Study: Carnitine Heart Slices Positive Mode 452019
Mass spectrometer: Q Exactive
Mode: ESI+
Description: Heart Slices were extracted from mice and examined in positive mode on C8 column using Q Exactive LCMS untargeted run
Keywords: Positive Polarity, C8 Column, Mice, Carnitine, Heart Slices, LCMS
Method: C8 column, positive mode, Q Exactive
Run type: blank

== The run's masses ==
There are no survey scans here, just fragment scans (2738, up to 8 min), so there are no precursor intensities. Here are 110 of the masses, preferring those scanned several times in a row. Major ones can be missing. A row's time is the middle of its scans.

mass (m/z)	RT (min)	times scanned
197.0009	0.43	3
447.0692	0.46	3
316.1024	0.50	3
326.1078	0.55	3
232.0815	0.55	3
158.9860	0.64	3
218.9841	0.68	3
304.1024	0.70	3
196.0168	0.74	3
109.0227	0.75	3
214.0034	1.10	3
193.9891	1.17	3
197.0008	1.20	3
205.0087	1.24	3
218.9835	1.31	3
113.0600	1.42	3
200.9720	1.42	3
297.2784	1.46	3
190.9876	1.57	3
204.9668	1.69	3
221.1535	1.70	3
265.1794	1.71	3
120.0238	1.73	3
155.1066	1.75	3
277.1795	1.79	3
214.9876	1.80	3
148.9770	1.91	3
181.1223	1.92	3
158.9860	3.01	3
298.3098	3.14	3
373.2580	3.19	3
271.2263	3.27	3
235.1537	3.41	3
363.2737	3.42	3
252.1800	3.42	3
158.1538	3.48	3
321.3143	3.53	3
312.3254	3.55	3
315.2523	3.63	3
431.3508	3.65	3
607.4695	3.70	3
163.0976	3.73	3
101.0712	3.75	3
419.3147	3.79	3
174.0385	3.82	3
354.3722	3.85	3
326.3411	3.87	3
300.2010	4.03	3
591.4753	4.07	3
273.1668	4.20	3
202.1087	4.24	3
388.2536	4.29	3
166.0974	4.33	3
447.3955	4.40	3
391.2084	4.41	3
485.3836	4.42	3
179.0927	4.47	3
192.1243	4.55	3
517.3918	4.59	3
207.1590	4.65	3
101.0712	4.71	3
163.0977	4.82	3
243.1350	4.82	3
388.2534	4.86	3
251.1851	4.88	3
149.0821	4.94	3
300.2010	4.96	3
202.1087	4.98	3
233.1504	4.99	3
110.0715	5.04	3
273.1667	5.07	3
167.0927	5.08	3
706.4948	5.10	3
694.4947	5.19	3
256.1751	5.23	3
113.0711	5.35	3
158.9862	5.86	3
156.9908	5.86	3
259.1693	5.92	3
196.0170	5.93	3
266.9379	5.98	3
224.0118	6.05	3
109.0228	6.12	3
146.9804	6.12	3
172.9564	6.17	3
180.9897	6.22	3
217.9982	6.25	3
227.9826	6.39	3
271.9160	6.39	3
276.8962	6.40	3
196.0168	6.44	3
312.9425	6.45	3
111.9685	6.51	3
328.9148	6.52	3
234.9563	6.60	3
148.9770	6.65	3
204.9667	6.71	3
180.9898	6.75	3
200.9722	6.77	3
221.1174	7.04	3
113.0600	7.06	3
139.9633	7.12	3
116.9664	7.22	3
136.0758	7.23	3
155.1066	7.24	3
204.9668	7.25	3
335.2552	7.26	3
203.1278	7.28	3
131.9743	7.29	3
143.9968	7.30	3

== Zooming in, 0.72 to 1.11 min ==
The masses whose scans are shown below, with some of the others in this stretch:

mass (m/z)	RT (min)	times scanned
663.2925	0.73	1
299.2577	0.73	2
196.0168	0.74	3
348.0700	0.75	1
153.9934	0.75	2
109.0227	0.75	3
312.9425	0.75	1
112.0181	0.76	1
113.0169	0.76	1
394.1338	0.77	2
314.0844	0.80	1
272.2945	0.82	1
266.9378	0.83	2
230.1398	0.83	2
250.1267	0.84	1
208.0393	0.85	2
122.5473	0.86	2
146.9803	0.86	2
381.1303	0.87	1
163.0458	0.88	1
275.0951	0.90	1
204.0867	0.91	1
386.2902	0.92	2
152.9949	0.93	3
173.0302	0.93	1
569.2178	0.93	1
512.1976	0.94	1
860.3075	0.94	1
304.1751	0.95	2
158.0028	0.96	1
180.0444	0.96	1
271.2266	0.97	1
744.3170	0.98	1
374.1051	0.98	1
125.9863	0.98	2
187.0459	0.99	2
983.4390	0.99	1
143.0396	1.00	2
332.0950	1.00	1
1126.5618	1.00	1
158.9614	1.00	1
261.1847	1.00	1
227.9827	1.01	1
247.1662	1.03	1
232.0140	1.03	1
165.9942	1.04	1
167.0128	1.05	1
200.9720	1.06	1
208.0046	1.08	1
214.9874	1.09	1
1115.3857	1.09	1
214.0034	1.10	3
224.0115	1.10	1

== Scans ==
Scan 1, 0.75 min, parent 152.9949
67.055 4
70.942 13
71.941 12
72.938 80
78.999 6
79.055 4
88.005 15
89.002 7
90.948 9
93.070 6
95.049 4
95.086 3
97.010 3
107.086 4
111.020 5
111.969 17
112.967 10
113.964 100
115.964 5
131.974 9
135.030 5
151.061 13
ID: Reads as inorganic or metal-containing ion. Estimated probability 0.80.

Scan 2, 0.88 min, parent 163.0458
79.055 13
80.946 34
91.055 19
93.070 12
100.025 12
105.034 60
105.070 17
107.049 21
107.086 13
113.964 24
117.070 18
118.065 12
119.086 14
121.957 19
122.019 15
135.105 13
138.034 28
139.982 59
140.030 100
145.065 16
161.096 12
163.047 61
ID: Small ions: 118.065 C8H8N+, 117.070 C9H9+, 91.055 C7H7+.

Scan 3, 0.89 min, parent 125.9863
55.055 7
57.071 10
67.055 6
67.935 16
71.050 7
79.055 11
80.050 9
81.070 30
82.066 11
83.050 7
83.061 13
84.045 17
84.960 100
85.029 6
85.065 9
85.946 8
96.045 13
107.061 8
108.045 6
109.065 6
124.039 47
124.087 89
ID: Not annotated.

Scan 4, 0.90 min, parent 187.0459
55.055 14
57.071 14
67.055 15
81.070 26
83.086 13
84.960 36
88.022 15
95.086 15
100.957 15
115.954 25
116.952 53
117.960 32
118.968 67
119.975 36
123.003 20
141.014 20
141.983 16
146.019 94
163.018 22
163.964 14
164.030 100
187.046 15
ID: Tentative composition C5H7N4O4+. This ion alone may not settle the call. Much of the strong signal is not assigned to this ion.

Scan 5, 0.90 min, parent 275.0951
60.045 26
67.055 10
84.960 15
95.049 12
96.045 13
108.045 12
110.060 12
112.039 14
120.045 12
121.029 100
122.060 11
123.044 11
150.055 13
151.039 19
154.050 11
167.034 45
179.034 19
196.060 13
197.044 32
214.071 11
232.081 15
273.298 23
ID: Tentatively 5-N-Acetyl-2-deoxy-2,3-didehydro-neuraminic acid, CC(=O)NC1C(O)C=C(C(=O)O)OC1C(O)C(O)CO or a related isomer (C11H17NO8, [M+H-H2O]+). What was isolated is the M+1 isotope of that ion. Estimated probability 0.50.

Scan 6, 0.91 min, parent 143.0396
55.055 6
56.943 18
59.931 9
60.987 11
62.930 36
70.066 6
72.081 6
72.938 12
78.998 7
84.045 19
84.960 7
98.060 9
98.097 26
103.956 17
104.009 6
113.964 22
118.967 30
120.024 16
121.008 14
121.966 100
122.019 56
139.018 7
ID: Reads as inorganic or metal-containing ion. This scan alone may not settle the call. Estimated probability 0.78.

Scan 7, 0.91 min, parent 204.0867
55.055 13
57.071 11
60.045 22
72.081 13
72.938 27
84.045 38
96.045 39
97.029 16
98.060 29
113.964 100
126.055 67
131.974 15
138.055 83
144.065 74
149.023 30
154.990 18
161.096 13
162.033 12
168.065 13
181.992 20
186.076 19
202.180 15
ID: The ion is C8H14NO5+. Estimated probability 1.00.
Peaks: m/z 186.076 C8H12NO4+ (H2O lost); m/z 168.065 C8H10NO3+ (2 H2O lost); m/z 144.065 C6H10NO3+ (C2H4O2 lost); m/z 138.055 C7H8NO2+; m/z 126.055 C6H8NO2+ (C2H6O3 lost); m/z 98.060 C5H8NO+ (C3H6O4 lost); m/z 97.029 C5H5O2+ (C3H9NO3 lost); m/z 96.045 C5H6NO+ (C3H8O4 lost); m/z 84.045 C4H6NO+ (C4H8O4 lost); m/z 72.081 C4H10N+ (C4H4O5 lost); m/z 60.045 C2H6NO+ (C6H8O4 lost); m/z 57.071 C4H9+ (C4H5NO5 lost); m/z 55.055 C4H7+ (C4H7NO5 lost)

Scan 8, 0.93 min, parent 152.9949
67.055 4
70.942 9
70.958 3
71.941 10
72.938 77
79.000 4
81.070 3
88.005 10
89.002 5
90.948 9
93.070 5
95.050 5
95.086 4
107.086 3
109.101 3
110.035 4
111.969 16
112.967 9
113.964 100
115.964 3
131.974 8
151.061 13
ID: Reads as inorganic or metal-containing ion. Estimated probability 0.80.

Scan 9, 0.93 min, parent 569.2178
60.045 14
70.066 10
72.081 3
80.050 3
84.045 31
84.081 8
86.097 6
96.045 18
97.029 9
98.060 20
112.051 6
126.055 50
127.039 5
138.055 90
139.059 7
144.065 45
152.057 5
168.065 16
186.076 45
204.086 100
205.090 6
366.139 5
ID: The ion is C22H37N2O15+. Estimated probability 1.00. Likely class: Organooxygen compounds.
Peaks: m/z 366.139 C14H24NO10+; m/z 204.086 C8H14NO5+; m/z 186.076 C8H12NO4+; m/z 168.065 C8H10NO3+; m/z 152.057 C4H10NO5+; m/z 144.065 C6H10NO3+; m/z 138.055 C7H8NO2+; m/z 127.039 C6H7O3+; m/z 126.055 C6H8NO2+; m/z 98.060 C5H8NO+; m/z 97.029 C5H5O2+; m/z 96.045 C5H6NO+; m/z 86.097 C5H12N+; m/z 84.081 C5H10N+; m/z 84.045 C4H6NO+; m/z 70.066 C4H8N+; m/z 60.045 C2H6NO+

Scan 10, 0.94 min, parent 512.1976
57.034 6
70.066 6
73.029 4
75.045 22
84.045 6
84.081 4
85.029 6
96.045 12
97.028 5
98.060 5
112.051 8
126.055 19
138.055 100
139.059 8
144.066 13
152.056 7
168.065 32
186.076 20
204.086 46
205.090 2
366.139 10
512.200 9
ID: The ion is C20H34NO14+. Estimated probability 0.95. Likely class: Organooxygen compounds.
Peaks: m/z 512.200 C20H34NO14+ precursor; m/z 366.139 C14H24NO10+ (C6H10O4 lost); m/z 204.086 C8H14NO5+; m/z 186.076 C8H12NO4+; m/z 168.065 C8H10NO3+; m/z 152.056 C4H10NO5+; m/z 144.066 C6H10NO3+; m/z 138.055 C7H8NO2+; m/z 126.055 C6H8NO2+; m/z 98.060 C5H8NO+; m/z 97.028 C5H5O2+; m/z 96.045 C5H6NO+; m/z 85.029 C4H5O2+; m/z 84.081 C5H10N+; m/z 84.045 C4H6NO+; m/z 75.045 C3H7O2+; m/z 73.029 C3H5O2+; m/z 70.066 C4H8N+; m/z 57.034 C3H5O+

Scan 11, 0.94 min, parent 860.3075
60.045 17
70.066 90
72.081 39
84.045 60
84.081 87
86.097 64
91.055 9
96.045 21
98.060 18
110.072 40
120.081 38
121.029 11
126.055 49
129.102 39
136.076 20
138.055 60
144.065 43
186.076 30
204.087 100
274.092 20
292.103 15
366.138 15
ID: Small ions: 144.065 C6H10NO3+, 138.055 C7H8NO2+, 136.076 C8H10NO+, 129.102 C6H13N2O+, 126.055 C6H8NO2+, 120.081 C8H10N+, 110.072 C5H8N3+, 98.060 C5H8NO+, 96.045 C5H6NO+, 91.055 C7H7+, 86.097 C5H12N+, 84.081 C5H10N+, 84.045 C4H6NO+, 72.081 C4H10N+, 70.066 C4H8N+, 60.045 C2H6NO+.

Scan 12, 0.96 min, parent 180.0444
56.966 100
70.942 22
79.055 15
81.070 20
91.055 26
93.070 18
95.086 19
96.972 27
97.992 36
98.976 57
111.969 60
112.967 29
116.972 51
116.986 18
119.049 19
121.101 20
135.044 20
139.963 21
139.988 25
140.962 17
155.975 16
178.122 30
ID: Unassigned.

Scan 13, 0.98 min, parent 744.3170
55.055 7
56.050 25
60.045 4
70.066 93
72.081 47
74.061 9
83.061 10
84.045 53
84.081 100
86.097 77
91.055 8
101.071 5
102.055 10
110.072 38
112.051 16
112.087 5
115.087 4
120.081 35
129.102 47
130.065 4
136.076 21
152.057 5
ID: Small ions: 136.076 C8H10NO+, 129.102 C6H13N2O+, 120.081 C8H10N+, 112.051 C4H6N3O+, 110.072 C5H8N3+, 102.055 C4H8NO2+, 91.055 C7H7+, 86.097 C5H12N+, 84.081 C5H10N+, 84.045 C4H6NO+, 83.061 C4H7N2+, 74.061 C3H8NO+, 72.081 C4H10N+, 70.066 C4H8N+, 55.055 C4H7+.

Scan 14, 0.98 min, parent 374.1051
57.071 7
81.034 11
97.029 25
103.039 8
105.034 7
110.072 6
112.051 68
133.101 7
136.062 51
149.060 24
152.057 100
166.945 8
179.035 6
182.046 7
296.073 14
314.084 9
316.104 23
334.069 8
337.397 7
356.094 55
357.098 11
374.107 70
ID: The ion is C13H21NNaO10+. This scan alone may not settle the call.

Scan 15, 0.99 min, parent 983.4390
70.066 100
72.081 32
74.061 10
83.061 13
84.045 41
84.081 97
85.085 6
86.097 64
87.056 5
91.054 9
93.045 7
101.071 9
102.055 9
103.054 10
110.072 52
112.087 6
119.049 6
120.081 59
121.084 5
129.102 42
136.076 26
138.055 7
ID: Small ions: 138.055 C7H8NO2+, 136.076 C8H10NO+, 129.102 C6H13N2O+, 120.081 C8H10N+, 112.087 C5H10N3+, 110.072 C5H8N3+, 103.054 C8H7+, 102.055 C4H8NO2+, 101.071 C4H9N2O+, 93.045 C5H5N2+, 91.054 C7H7+, 87.056 C3H7N2O+, 86.097 C5H12N+, 84.081 C5H10N+, 84.045 C4H6NO+, 83.061 C4H7N2+, 74.061 C3H8NO+, 72.081 C4H10N+, 70.066 C4H8N+.

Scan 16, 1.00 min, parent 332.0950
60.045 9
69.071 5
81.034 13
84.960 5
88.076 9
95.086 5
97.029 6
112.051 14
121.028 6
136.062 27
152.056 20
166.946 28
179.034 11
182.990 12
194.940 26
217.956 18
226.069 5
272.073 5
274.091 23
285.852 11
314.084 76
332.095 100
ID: Tentative composition C11H19NNaO9+. Estimated probability 0.68.
Structure candidates for C11H19NO9 [M+Na]+, most likely first: N-acetylneuraminate, CC(=O)NC1C(O)CC(O)(C(=O)O)OC1C(O)C(O)CO, p=0.26; other, p=0.74
Peaks: m/z 332.095 C11H19NNaO9+ precursor; m/z 314.084 C11H17NNaO8+ (H2O lost); m/z 274.091 C9H17NNaO7+ (C2H2O2 lost); m/z 272.073 C9H15NNaO7+ (C2H4O2 lost); m/z 226.069 C8H13NNaO5+ (C3H6O4 lost); m/z 182.990 C5H4NaO6+ (C6H15NO3 lost); m/z 179.034 C9H7O4+; m/z 152.056 C4H10NO5+ (C7H9NaO4 lost); m/z 121.028 C7H5O2+; m/z 97.029 C5H5O2+; m/z 95.086 C7H11+; m/z 88.076 C4H10NO+; m/z 81.034 C5H5O+; m/z 69.071 C5H9+; m/z 60.045 C2H6NO+

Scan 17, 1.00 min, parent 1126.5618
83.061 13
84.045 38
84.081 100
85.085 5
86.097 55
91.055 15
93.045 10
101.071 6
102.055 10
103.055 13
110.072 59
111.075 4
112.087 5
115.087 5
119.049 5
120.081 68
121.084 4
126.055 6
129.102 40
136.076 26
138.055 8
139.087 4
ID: Small ions: 138.055 C7H8NO2+, 136.076 C8H10NO+, 129.102 C6H13N2O+, 126.055 C6H8NO2+, 120.081 C8H10N+, 110.072 C5H8N3+, 103.055 C8H7+, 102.055 C4H8NO2+, 101.071 C4H9N2O+, 93.045 C5H5N2+, 91.055 C7H7+, 86.097 C5H12N+, 84.081 C5H10N+, 84.045 C4H6NO+, 83.061 C4H7N2+.

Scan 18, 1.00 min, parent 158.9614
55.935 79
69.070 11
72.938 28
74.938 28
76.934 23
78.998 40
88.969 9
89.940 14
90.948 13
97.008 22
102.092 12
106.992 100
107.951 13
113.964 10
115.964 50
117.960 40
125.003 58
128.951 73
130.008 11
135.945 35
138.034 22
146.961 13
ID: Reads as salt cluster ion. Estimated probability 0.80.

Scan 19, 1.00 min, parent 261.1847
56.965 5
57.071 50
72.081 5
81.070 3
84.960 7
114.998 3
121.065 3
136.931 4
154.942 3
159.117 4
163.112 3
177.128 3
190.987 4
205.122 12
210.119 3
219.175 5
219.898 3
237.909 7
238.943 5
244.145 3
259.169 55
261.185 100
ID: Ion C17H25O2+, likely [M+H]+ of C17H24O2; structure open.

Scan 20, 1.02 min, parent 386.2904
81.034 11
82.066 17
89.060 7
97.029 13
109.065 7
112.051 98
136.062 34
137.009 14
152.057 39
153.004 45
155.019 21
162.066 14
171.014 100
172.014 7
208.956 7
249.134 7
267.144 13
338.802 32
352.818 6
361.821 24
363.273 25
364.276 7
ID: Small ions: 136.062 C5H6N5+, 112.051 C4H6N3O+, 109.065 C7H9O+, 97.029 C5H5O2+, 89.060 C4H9O2+, 82.066 C5H8N+, 81.034 C5H5O+.

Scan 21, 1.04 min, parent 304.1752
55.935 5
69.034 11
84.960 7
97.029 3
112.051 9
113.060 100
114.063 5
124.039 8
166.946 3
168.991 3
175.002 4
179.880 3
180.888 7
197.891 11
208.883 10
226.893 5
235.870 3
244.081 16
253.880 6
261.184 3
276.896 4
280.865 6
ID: Tentative composition C14H26NO6+. Estimated probability 0.90. Likely class: Carboxylic acids and derivatives.
Peaks: m/z 124.039 C6H6NO2+; m/z 113.060 C6H9O2+ (C8H17NO4 lost); m/z 69.034 C4H5O+

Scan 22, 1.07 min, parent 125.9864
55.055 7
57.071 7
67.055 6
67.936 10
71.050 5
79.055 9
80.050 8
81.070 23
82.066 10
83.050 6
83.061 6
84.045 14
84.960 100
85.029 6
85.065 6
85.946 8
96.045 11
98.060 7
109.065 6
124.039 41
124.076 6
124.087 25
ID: Not annotated.

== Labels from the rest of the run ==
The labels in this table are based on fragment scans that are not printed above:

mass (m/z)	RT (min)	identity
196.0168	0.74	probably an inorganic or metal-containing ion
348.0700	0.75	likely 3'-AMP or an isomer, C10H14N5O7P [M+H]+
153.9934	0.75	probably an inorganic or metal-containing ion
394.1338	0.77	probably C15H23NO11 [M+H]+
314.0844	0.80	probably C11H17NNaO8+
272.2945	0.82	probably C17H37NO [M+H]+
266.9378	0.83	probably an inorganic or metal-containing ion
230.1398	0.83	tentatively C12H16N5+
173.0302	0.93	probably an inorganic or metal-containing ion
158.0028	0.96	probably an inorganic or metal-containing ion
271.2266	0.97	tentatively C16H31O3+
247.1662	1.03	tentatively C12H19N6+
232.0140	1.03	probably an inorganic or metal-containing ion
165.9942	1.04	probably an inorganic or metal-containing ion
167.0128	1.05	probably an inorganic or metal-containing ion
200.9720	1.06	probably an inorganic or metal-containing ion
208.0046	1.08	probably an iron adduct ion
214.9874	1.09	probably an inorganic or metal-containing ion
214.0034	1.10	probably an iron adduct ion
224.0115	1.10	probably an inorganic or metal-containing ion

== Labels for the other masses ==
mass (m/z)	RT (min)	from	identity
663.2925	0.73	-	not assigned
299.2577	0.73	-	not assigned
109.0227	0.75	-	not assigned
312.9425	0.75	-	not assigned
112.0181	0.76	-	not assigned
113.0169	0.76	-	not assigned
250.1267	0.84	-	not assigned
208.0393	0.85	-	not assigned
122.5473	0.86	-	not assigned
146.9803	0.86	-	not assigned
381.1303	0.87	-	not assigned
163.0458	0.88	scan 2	not assigned
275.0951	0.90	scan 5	perhaps an isotope peak of C11H16NO7+
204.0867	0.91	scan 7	C8H14NO5+
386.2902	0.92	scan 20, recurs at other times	not assigned (perhaps background, or a peak's tail)
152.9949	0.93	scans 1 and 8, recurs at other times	probably an inorganic or metal-containing ion (perhaps background, or a peak's tail)
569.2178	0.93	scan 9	C22H37N2O15+
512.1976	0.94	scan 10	C20H34NO14+
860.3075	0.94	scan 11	not assigned
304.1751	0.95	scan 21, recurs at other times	tentatively C14H26NO6+ (perhaps background, or a peak's tail)
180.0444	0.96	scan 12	not assigned
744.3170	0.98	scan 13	not assigned
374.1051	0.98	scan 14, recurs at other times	probably C13H21NNaO10+ (perhaps background, or a peak's tail)
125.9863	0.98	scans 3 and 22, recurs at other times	not assigned (perhaps background, or a peak's tail)
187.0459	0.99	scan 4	tentatively C5H7N4O4+ (the spectrum may be mixed)
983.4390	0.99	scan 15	not assigned
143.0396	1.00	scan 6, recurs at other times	probably an inorganic or metal-containing ion (perhaps background, or a peak's tail)
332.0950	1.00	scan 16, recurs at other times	tentatively C11H19NNaO9+ (perhaps background, or a peak's tail)
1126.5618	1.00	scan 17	not assigned
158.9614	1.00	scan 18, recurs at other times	probably a salt cluster ion (perhaps background, or a peak's tail)
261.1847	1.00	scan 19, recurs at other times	probably C17H24O2 [M+H]+ (perhaps background, or a peak's tail)
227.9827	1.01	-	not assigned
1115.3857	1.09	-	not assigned